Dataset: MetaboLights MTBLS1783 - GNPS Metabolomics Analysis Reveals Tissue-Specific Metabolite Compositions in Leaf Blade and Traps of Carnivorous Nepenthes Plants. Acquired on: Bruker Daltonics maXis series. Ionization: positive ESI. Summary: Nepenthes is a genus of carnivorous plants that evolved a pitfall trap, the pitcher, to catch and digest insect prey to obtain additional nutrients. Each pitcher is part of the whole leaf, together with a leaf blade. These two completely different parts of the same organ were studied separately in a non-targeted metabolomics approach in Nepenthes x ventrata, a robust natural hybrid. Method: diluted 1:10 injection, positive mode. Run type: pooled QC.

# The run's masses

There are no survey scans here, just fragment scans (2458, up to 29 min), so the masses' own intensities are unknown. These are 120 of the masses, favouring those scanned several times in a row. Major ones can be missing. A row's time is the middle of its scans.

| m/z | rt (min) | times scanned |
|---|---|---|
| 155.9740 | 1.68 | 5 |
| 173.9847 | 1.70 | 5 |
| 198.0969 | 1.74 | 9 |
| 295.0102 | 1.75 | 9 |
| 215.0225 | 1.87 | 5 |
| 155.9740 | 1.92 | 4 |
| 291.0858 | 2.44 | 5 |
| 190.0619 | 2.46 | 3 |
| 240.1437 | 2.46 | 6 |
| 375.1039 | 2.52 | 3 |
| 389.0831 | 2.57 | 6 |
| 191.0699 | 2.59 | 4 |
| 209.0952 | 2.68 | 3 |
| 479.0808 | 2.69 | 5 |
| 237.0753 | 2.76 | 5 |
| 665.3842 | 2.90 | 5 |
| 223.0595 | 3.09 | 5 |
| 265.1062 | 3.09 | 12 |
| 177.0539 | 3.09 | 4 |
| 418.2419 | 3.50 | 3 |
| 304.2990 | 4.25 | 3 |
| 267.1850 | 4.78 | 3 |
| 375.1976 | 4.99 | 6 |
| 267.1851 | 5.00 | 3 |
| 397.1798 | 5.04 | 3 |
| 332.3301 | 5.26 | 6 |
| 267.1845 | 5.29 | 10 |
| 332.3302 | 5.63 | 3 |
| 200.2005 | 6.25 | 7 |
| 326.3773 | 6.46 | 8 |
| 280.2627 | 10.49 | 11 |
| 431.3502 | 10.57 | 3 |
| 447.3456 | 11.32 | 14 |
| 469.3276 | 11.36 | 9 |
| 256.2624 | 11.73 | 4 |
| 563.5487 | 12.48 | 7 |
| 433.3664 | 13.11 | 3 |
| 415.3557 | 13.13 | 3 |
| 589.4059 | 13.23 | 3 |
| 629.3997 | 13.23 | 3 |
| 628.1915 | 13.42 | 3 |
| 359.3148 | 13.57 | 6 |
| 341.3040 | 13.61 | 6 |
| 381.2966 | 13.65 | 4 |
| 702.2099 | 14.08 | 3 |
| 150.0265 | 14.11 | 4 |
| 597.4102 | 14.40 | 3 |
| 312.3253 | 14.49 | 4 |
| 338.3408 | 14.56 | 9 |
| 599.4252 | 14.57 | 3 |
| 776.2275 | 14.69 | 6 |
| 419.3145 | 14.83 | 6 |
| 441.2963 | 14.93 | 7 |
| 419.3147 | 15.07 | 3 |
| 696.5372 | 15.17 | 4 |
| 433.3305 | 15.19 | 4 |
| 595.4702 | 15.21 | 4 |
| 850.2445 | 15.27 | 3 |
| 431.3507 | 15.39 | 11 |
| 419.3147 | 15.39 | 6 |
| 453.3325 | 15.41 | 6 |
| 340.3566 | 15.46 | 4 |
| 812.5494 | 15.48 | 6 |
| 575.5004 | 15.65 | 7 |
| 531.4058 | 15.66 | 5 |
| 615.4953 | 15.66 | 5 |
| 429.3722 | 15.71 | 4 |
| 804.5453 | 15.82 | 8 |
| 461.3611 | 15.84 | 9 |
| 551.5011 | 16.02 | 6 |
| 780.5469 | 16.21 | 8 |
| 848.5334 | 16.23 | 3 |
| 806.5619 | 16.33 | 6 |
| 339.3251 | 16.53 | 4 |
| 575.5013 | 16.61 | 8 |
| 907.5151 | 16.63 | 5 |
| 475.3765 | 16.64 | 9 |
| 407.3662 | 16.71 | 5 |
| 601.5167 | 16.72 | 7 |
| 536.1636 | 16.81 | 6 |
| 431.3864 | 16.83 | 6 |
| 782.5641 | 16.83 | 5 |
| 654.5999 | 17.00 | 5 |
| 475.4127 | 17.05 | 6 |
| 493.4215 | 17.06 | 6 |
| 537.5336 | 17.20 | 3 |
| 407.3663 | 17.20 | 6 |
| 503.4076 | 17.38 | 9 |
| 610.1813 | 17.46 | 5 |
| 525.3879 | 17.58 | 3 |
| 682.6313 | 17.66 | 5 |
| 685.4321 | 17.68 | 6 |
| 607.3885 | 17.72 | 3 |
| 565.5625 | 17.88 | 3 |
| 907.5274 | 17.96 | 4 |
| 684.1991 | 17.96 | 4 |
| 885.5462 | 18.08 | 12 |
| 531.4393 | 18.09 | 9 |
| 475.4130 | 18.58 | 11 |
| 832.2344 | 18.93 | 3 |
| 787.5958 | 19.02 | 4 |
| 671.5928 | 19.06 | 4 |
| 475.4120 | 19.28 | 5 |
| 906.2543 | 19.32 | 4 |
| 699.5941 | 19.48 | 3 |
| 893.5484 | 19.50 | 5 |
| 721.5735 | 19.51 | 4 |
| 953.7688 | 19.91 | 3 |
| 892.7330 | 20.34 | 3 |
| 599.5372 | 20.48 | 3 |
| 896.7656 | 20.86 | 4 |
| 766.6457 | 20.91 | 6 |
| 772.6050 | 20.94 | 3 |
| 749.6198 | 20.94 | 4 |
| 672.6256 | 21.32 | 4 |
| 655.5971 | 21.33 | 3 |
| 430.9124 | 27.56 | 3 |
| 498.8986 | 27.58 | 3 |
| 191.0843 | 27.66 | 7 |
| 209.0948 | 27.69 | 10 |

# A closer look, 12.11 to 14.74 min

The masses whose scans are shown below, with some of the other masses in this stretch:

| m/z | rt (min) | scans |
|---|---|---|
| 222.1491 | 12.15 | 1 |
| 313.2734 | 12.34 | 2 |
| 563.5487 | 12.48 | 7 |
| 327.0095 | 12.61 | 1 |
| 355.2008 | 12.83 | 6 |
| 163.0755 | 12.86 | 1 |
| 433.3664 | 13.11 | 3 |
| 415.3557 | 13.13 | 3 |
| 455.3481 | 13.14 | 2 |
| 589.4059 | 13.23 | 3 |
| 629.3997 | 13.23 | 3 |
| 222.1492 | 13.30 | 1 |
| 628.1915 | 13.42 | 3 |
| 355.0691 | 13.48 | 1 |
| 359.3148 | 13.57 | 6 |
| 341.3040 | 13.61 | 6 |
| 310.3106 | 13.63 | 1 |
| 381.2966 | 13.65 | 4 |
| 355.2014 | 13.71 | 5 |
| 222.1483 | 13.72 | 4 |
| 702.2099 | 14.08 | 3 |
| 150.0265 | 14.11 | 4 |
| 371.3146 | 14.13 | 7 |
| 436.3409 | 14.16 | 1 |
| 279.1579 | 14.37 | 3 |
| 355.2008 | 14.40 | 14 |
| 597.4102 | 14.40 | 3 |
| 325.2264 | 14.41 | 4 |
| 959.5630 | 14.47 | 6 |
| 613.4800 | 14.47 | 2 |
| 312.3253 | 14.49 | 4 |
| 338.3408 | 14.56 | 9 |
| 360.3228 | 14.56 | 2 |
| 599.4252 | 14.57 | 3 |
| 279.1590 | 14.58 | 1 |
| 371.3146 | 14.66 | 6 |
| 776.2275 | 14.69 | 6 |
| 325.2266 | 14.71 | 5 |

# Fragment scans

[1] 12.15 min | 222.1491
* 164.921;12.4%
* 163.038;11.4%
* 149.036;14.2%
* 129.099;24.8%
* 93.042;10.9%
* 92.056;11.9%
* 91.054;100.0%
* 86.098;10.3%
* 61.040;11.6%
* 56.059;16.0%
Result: Best ion formula, uncertain: C13H20NO2+. Some main peaks are unassigned, so the spectrum may be mixed.

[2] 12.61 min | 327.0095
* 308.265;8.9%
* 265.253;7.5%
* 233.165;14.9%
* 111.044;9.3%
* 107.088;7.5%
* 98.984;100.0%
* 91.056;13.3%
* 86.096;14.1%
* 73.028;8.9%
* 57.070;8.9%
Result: Low-mass fragments fit 86.096 C5H12N+, 73.028 C3H5O2+, 57.070 C4H9+. No formula scored well. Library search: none.

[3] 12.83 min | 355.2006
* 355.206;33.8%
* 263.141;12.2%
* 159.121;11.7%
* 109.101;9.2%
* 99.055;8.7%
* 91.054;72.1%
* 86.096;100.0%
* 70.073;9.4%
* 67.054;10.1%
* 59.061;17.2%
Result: Best ion formula, uncertain: C21H27N2O3+. A better scan would help confirm this.
Peak formulas, by exact mass: 59.061 C2H7N2+; 67.054 C5H7+; 86.096 C5H12N+; 91.054 C7H7+; 99.055 C4H7N2O+; 109.101 C8H13+

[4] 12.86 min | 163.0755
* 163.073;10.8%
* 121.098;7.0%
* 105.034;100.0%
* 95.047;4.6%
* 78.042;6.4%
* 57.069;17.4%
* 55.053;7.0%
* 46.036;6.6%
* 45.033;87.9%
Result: Likely formula C10H10O2 ([M+H]+, ion C10H11O2+).
Structure candidates for C10H10O2 [M+H]+, most likely first: Benzoylacetone, CC(=O)CC(=O)c1ccccc1 (19%); Allyl benzoate, C=CCOC(=O)c1ccccc1 (14%); cyclopropyl benzoate, O=C(OC1CC1)c1ccccc1 (4%); other (63%)
Peak formulas, by exact mass: 45.033 C2H5O+; 55.053 C4H7+; 105.034 C7H5O+ loss of C3H6O

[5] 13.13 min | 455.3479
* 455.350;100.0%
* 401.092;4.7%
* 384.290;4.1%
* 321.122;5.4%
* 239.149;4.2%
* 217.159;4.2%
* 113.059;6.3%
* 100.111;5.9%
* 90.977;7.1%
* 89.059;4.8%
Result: Ion formula C28H48NaO3+; adduct and structure open. Another ion of the same compound would help confirm this.

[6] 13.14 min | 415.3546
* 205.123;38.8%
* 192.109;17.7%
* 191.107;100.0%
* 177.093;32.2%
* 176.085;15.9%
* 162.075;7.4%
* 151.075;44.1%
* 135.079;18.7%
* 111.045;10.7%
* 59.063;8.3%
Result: Best ion formula, uncertain: C28H47O2+. A better scan would help confirm this.
Structure candidates for C28H46O2 [M+H]+, most likely first: CC(=CCC1=CC(=O)C(C)=C(C)C1=O)CCCC(C)CCCC(C)CCCC(C)C (14%); CC(C)=CCCC(C)CCCC(C)CCCC1(C)CCc2cc(O)c(C)c(C)c2O1 (8%); CC(C)=CCCC(C)CCCC(C)CCCC1(C)CCc2c(C)c(O)cc(C)c2O1 (4%); other (74%)
Peak formulas, by exact mass: 111.045 C6H7O2+; 151.075 C9H11O2+; 191.107 C12H15O2+; 205.123 C13H17O2+

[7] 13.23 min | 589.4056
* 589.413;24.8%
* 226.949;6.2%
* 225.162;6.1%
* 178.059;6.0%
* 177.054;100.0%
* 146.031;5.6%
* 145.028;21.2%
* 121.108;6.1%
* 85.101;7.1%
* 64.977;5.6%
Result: Best ion formula, uncertain: C35H57O7+. A better scan would help confirm this.
Peak formulas, by exact mass: 85.101 C6H13+; 145.028 C9H5O2+; 177.054 C10H9O3+; 589.413 C35H57O7+ (precursor)

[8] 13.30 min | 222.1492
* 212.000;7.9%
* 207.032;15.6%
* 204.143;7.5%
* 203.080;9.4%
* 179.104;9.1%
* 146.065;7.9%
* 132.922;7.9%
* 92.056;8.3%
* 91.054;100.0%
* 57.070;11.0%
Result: Ion formula C13H20NO2+; adduct and structure open. A better scan would help confirm this.
Peak formulas, by exact mass: 57.070 C4H9+; 91.054 C7H7+

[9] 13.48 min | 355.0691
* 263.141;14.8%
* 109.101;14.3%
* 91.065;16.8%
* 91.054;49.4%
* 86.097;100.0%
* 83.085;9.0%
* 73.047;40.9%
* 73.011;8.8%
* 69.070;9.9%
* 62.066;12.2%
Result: Low-mass fragments fit 109.101 C8H13+, 91.054 C7H7+, 86.097 C5H12N+, 83.085 C6H11+, 69.070 C5H9+. Often a marker: 91.054 (benzyl or tropylium), 86.097 (leucine or isoleucine immonium); isomers are possible. No formula scored well. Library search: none.

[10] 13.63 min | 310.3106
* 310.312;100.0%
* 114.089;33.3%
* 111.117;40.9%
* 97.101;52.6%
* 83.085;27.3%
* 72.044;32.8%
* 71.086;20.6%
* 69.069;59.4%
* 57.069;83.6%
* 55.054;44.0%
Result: Tentatively the lipid FA 20:1 amide (C20H39NO, [M+H]+).
Peak formulas, by exact mass: 55.054 C4H7+; 57.069 C4H9+; 69.069 C5H9+; 71.086 C5H11+; 72.044 C3H6NO+; 83.085 C6H11+; 97.101 C7H13+; 111.117 C8H15+; 310.312 C20H40NO+ (precursor)

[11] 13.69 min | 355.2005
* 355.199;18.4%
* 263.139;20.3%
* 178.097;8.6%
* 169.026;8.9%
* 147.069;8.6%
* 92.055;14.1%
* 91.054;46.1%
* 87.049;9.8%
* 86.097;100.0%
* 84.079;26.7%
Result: Best ion formula, uncertain: C21H27N2O3+.
Peak formulas, by exact mass: 86.097 C5H12N+; 91.054 C7H7+; 263.139 C14H19N2O3+ loss of C7H8; 355.199 C21H27N2O3+ (precursor)

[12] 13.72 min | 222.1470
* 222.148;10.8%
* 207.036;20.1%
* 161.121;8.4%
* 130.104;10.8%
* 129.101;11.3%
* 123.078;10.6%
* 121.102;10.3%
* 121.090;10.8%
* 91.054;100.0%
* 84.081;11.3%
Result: Ion formula C13H20NO2+; adduct and structure open. A better scan would help confirm this.
Peak formulas, by exact mass: 84.081 C5H10N+; 91.054 C7H7+; 121.102 C9H13+; 222.148 C13H20NO2+ (precursor)

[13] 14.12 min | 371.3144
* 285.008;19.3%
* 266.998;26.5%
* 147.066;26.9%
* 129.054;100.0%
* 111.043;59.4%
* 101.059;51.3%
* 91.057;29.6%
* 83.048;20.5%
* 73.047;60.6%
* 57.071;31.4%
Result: Ion formula C22H43O4+; adduct and structure open. A better scan would help confirm this.
Peak formulas, by exact mass: 57.071 C4H9+; 83.048 C5H7O+; 101.059 C5H9O2+; 111.043 C6H7O2+; 129.054 C6H9O3+; 147.066 C6H11O4+

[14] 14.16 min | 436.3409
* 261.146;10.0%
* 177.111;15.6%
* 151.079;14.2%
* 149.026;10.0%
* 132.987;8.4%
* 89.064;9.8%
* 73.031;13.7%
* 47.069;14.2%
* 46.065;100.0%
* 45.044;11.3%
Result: Best ion formula, uncertain: C26H46NO4+.
Structure candidates, most likely first: Diisononyl phthalate, CC(C)CCCCCCOC(=O)c1ccccc1C(=O)OCCCCCCC(C)C as [M+NH4]+ (4%); Octyl decyl phthalate, CCCCCCCCCCOC(=O)c1ccccc1C(=O)OCCCCCCCC as [M+NH4]+ (4%); CCCCCCCCCCCCCCC(O)CC(=O)NCCc1ccc(O)c(OC)c1 as [M+H]+ (in silico) (4%); other (88%)
Peak formulas, by exact mass: 46.065 C2H8N+

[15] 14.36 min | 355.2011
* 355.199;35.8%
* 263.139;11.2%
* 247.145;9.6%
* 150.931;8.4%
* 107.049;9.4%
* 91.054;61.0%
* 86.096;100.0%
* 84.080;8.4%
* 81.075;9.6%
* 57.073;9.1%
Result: Ion formula C21H27N2O3+; adduct and structure open. A better scan would help confirm this.
Peak formulas, by exact mass: 86.096 C5H12N+; 91.054 C7H7+; 107.049 C7H7O+; 247.145 C14H19N2O2+; 263.139 C14H19N2O3+ loss of C7H8; 355.199 C21H27N2O3+ (precursor)

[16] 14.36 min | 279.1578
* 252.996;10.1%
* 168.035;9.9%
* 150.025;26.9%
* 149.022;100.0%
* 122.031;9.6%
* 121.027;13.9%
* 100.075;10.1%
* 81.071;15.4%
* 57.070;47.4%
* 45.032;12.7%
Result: Ion formula C16H23O4+; adduct and structure open. A better scan would help confirm this.

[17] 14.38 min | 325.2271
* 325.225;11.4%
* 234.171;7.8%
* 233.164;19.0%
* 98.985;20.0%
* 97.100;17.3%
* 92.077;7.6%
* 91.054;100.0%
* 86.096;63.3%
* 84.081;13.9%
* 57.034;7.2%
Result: Likely Denatonium, CC[N+](CC)(CC(=O)Nc1c(C)cccc1C)Cc1ccccc1 (C21H29N2O, [M]+).
Structure candidates for C21H29N2O [M]+, most likely first: Denatonium, CC[N+](CC)(CC(=O)Nc1c(C)cccc1C)Cc1ccccc1 (86%); other (14%)
Peak formulas, by exact mass: 57.034 C3H5O+; 84.081 C5H10N+; 86.096 C5H12N+; 91.054 C7H7+ benzyl/tropylium; 97.100 C7H13+; 233.164 C14H21N2O+ loss of C7H8; 325.225 C21H29N2O+ (precursor)

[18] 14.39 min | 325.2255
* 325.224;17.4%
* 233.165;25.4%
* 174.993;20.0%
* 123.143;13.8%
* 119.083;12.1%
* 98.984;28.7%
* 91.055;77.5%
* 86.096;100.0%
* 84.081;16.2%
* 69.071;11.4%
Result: Likely Denatonium, CC[N+](CC)(CC(=O)Nc1c(C)cccc1C)Cc1ccccc1 (C21H29N2O, [M]+).
Structure candidates for C21H29N2O [M]+, most likely first: Denatonium, CC[N+](CC)(CC(=O)Nc1c(C)cccc1C)Cc1ccccc1 (86%); other (14%)
Peak formulas, by exact mass: 69.071 C5H9+; 84.081 C5H10N+; 86.096 C5H12N+; 91.055 C7H7+ benzyl/tropylium; 233.165 C14H21N2O+ loss of C7H8; 325.224 C21H29N2O+ (precursor)

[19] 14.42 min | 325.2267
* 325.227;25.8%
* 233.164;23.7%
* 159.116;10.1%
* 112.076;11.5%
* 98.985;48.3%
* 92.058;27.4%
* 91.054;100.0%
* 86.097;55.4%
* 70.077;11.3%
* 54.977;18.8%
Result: Likely Denatonium, CC[N+](CC)(CC(=O)Nc1c(C)cccc1C)Cc1ccccc1 (C21H29N2O, [M]+).
Structure candidates for C21H29N2O [M]+, most likely first: Denatonium, CC[N+](CC)(CC(=O)Nc1c(C)cccc1C)Cc1ccccc1 (86%); other (14%)
Peak formulas, by exact mass: 86.097 C5H12N+; 91.054 C7H7+ benzyl/tropylium; 112.076 C6H10NO+; 159.116 C12H15+; 233.164 C14H21N2O+ loss of C7H8; 325.227 C21H29N2O+ (precursor)

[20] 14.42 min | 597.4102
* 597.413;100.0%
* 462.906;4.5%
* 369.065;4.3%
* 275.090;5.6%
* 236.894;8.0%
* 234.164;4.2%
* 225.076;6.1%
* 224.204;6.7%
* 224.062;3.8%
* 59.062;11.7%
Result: Best ion formula, uncertain: C33H53N6O4+.

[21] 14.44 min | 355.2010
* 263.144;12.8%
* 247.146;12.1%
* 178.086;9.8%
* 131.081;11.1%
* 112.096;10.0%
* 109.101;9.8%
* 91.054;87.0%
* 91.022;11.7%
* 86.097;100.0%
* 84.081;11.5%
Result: Ion formula C21H27N2O3+; adduct and structure open. A better scan would help confirm this.
Peak formulas, by exact mass: 84.081 C5H10N+; 86.097 C5H12N+; 91.054 C7H7+; 109.101 C8H13+; 131.081 C5H11N2O2+; 178.086 C10H12NO2+; 247.146 C19H19+; 263.144 C19H19O+ loss of C2H8N2O2

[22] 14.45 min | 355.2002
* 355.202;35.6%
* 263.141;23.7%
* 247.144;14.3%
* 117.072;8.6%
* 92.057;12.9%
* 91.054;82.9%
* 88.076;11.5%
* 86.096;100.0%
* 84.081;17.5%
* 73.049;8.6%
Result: Best ion formula, uncertain: C21H27N2O3+. A better scan would help confirm this.
Peak formulas, by exact mass: 84.081 C5H10N+; 86.096 C5H12N+; 88.076 C4H10NO+; 91.054 C7H7+; 247.144 C14H19N2O2+; 355.202 C21H27N2O3+ (precursor)

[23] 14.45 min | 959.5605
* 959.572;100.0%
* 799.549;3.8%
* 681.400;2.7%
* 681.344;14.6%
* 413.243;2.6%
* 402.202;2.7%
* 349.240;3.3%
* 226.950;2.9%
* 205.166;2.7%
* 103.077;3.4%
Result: Best ion formula, uncertain: C51H85NaO13P+.

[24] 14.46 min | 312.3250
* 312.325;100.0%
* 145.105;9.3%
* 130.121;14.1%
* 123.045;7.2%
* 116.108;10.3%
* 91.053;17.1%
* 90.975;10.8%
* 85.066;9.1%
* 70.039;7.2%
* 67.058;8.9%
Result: Best ion formula, uncertain: C20H42NO+.

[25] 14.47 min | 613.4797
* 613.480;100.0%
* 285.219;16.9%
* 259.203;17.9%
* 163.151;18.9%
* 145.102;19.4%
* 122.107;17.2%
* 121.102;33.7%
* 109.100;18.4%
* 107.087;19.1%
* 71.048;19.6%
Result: Ion formula C39H65O5+; adduct and structure open. A better scan would help confirm this.

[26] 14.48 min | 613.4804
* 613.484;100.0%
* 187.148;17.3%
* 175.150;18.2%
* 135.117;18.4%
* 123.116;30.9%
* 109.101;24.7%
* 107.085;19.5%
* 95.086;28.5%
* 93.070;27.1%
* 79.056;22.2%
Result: Likely formula C39H64O5 ([M+H]+, ion C39H65O5+).

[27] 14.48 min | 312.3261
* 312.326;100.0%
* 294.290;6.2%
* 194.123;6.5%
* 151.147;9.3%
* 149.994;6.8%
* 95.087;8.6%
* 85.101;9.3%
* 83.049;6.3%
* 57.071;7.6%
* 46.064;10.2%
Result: Best ion formula, uncertain: C20H42NO+.

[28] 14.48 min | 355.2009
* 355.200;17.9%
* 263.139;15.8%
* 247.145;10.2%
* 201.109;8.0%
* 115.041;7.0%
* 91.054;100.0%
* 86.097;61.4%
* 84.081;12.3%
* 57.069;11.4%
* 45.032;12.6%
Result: Ion formula C21H27N2O3+; adduct and structure open. A better scan would help confirm this.
Peak formulas, by exact mass: 45.032 C2H5O+; 57.069 C4H9+; 84.081 C5H10N+; 86.097 C5H12N+; 91.054 C7H7+; 247.145 C14H19N2O2+; 263.139 C14H19N2O3+ loss of C7H8; 355.200 C21H27N2O3+ (precursor)

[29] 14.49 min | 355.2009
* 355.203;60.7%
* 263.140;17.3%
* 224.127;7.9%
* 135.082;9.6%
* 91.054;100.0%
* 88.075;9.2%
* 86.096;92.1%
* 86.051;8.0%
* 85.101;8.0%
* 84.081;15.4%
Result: Ion formula C21H27N2O3+; adduct and structure open. A better scan would help confirm this.
Peak formulas, by exact mass: 84.081 C5H10N+; 85.101 C6H13+; 86.096 C5H12N+; 88.075 C4H10NO+; 91.054 C7H7+; 224.127 C12H18NO3+; 263.140 C14H19N2O3+ loss of C7H8; 355.203 C21H27N2O3+ (precursor)

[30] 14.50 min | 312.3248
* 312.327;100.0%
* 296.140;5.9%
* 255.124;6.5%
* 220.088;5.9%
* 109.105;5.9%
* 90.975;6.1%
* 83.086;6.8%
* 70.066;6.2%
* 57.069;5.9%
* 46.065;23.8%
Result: Likely formula C20H41NO ([M+H]+, ion C20H42NO+).

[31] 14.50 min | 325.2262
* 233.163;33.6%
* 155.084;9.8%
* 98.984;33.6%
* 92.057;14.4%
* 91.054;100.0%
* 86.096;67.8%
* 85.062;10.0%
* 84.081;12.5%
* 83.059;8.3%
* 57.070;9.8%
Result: Ion formula C21H29N2O+; adduct and structure open. A better scan would help confirm this.
Peak formulas, by exact mass: 57.070 C4H9+; 84.081 C5H10N+; 86.096 C5H12N+; 91.054 C7H7+

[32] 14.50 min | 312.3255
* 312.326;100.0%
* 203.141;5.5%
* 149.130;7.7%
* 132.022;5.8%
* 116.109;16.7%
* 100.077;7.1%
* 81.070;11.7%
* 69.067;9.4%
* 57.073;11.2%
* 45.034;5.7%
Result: Best ion formula, uncertain: C20H42NO+. A better scan would help confirm this.

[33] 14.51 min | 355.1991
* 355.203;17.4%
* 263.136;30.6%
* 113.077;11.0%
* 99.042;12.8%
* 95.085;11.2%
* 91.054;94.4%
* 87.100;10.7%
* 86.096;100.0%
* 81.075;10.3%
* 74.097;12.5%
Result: Ion formula C21H27N2O3+; adduct and structure open. A better scan would help confirm this.
Peak formulas, by exact mass: 74.097 C4H12N+; 86.096 C5H12N+; 91.054 C7H7+; 95.085 C7H11+; 355.203 C21H27N2O3+ (precursor)

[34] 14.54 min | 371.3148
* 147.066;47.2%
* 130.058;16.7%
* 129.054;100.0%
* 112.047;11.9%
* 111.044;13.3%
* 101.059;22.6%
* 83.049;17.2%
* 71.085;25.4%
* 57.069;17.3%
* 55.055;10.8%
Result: Low-mass fragments fit 71.085 C5H11+, 57.069 C4H9+, 55.055 C4H7+. No formula scored well. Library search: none.

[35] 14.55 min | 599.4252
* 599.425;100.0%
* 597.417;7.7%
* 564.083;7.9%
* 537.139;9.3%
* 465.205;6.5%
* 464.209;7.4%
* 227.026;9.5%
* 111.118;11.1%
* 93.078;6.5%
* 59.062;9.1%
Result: Best ion formula, uncertain: C35H60NaO6+. A better scan would help confirm this.

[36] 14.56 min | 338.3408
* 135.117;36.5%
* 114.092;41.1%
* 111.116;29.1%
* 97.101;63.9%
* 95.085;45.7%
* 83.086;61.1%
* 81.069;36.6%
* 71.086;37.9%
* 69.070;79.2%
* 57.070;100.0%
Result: Likely formula C22H43NO ([M+H]+, ion C22H44NO+). Class: Fatty Acyls.
Peak formulas, by exact mass: 57.070 C4H9+; 69.070 C5H9+; 71.086 C5H11+; 81.069 C6H9+; 83.086 C6H11+; 95.085 C7H11+; 97.101 C7H13+; 111.116 C8H15+; 114.092 C6H12NO+; 135.117 C10H15+

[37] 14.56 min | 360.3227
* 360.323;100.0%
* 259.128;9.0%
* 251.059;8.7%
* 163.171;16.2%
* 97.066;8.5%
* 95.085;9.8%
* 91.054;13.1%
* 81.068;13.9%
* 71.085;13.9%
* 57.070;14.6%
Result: Elutes with scan 36, and together they fit one molecule, C22H43NO, as [M+H]+ there and [M+Na]+ here. The ion is then C22H43NNaO+.
Peak formulas, by exact mass: 57.070 C4H9+; 71.085 C5H11+; 91.054 C7H7+; 95.085 C7H11+; 360.323 C22H43NNaO+ (precursor)

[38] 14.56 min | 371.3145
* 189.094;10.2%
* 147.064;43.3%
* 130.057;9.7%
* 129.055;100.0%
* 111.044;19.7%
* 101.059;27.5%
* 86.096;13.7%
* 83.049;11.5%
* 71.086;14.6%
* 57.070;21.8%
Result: Low-mass fragments fit 129.055 C6H9O3+, 111.044 C6H7O2+, 86.096 C5H12N+, 71.086 C5H11+, 57.070 C4H9+. No formula scored well. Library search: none.

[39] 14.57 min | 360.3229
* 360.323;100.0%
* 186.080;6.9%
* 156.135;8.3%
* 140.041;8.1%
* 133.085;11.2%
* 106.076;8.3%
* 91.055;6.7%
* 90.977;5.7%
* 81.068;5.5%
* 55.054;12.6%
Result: Elutes with scan 36, and together they fit one molecule, C22H43NO, as [M+H]+ there and [M+Na]+ here. So this ion is probably C22H43NNaO+.

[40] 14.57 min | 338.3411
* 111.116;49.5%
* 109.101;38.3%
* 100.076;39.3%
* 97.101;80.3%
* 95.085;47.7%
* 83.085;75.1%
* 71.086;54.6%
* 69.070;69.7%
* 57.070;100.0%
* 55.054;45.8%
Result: Likely formula C22H43NO ([M+H]+, ion C22H44NO+).
Peak formulas, by exact mass: 55.054 C4H7+; 57.070 C4H9+; 69.070 C5H9+; 71.086 C5H11+; 83.085 C6H11+; 95.085 C7H11+; 97.101 C7H13+; 100.076 C5H10NO+; 109.101 C8H13+; 111.116 C8H15+

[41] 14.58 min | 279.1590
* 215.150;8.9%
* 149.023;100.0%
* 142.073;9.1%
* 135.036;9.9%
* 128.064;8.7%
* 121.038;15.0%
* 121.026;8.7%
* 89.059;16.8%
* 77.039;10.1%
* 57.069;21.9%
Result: Likely formula C16H22O4 ([M+H]+, ion C16H23O4+). Class: Benzene and substituted derivatives.
Structure candidates for C16H22O4 [M+H]+, most likely first: Dibutyl phthalate, CCCCOC(=O)c1ccccc1C(=O)OCCCC (39%); O=C1CCC2(CC1)OOC1(O2)C2CC3CC(C2)CC1C3 (15%); Diisobutyl phthalate, CC(C)COC(=O)c1ccccc1C(=O)OCC(C)C (8%); other (38%)
Peak formulas, by exact mass: 57.069 C4H9+; 77.039 C6H5+; 149.023 C8H5O3+

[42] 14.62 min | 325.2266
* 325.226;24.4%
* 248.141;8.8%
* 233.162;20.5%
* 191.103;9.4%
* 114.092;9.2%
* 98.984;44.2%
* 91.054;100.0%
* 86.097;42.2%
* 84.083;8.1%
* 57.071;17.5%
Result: Ion formula C21H29N2O+; adduct and structure open. A better scan would help confirm this.
Peak formulas, by exact mass: 57.071 C4H9+; 86.097 C5H12N+; 91.054 C7H7+; 325.226 C21H29N2O+ (precursor)

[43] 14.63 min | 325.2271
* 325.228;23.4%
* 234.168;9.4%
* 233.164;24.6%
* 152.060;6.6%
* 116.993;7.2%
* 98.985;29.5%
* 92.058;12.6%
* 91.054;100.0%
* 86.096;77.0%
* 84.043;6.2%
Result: Likely Denatonium, CC[N+](CC)(CC(=O)Nc1c(C)cccc1C)Cc1ccccc1 (C21H29N2O, [M]+).
Structure candidates for C21H29N2O [M]+, most likely first: Denatonium, CC[N+](CC)(CC(=O)Nc1c(C)cccc1C)Cc1ccccc1 (89%); other (11%)
Peak formulas, by exact mass: 86.096 C5H12N+; 91.054 C7H7+ benzyl/tropylium; 233.164 C14H21N2O+ loss of C7H8; 325.228 C21H29N2O+ (precursor)

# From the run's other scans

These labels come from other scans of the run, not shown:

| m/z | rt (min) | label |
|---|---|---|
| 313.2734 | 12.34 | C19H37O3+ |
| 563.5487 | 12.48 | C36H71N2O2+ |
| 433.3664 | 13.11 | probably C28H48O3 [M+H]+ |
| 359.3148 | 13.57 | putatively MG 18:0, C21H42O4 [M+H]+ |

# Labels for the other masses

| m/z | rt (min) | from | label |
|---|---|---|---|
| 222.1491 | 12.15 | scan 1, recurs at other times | tentatively C13H20NO2+ (the spectrum may be mixed) (perhaps background, or a peak's tail) |
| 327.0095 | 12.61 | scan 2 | not assigned |
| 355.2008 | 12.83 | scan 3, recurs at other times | tentatively C21H27N2O3+ (perhaps background, or a peak's tail) |
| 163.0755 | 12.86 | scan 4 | probably C10H10O2 [M+H]+ |
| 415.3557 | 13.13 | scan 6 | tentatively C28H47O2+ |
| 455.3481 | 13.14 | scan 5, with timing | probably [M+Na]+ of the molecule that gives 433.3664 (C28H48O3) |
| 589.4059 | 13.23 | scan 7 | tentatively C35H57O7+ |
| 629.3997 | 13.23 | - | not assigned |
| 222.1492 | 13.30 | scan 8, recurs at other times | probably C13H20NO2+ (perhaps background, or a peak's tail) |
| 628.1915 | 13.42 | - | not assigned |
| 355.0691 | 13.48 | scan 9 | not assigned |
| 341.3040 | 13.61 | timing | probably [M+H-H2O]+ of the molecule that gives 359.3148 (putatively MG 18:0) |
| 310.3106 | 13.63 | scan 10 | tentatively FA 20:1 amide, C20H39NO [M+H]+ |
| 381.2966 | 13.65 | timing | probably [M+Na]+ of the molecule that gives 359.3148 (putatively MG 18:0) |
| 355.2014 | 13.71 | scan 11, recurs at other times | tentatively C21H27N2O3+ (perhaps background, or a peak's tail) |
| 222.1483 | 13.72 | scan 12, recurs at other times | probably C13H20NO2+ (perhaps background, or a peak's tail) |
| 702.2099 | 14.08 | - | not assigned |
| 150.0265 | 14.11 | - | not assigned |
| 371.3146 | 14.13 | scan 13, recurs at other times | probably C22H43O4+ (perhaps background, or a peak's tail) |
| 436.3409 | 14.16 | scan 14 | tentatively C26H46NO4+ |
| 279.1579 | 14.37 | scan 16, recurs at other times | probably C16H23O4+ (perhaps background, or a peak's tail) |
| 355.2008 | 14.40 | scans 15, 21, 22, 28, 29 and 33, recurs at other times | probably C21H27N2O3+ (perhaps background, or a peak's tail) |
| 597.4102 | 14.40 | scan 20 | tentatively C33H53N6O4+ |
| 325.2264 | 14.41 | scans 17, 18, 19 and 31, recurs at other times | likely Denatonium, C21H29N2O [M]+, usually a lab contaminant (perhaps background, or a peak's tail) |
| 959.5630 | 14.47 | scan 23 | tentatively C51H85NaO13P+ |
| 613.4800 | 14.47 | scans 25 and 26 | probably C39H64O5 [M+H]+ |
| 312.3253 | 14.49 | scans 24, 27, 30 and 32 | probably C20H41NO [M+H]+ |
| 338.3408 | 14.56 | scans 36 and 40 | probably C22H43NO [M+H]+ |
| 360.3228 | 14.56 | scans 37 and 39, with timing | probably [M+Na]+ of the molecule that gives 338.3408 (C22H43NO) |
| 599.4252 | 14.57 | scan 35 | tentatively C35H60NaO6+ |
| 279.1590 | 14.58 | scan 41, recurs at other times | probably C16H22O4 [M+H]+ (perhaps background, or a peak's tail) |
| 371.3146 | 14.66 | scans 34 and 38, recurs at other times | not assigned (perhaps background, or a peak's tail) |
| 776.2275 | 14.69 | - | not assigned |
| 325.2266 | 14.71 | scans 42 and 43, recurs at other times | likely Denatonium, C21H29N2O [M]+, usually a lab contaminant (perhaps background, or a peak's tail) |

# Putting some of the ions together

- At 13.11 min, 2 masses probably come from one molecule, C28H48O3: 433.3664 [M+H]+ and 455.3481 [M+Na]+.
- At 13.57 min, 3 masses probably come from one molecule, putatively MG 18:0 (C21H42O4): 359.3148 [M+H]+, 381.2966 [M+Na]+ and 341.3040 [M+H-H2O]+.
- At 14.56 min, 2 masses probably come from one molecule, C22H43NO: 338.3408 [M+H]+ and 360.3228 [M+Na]+.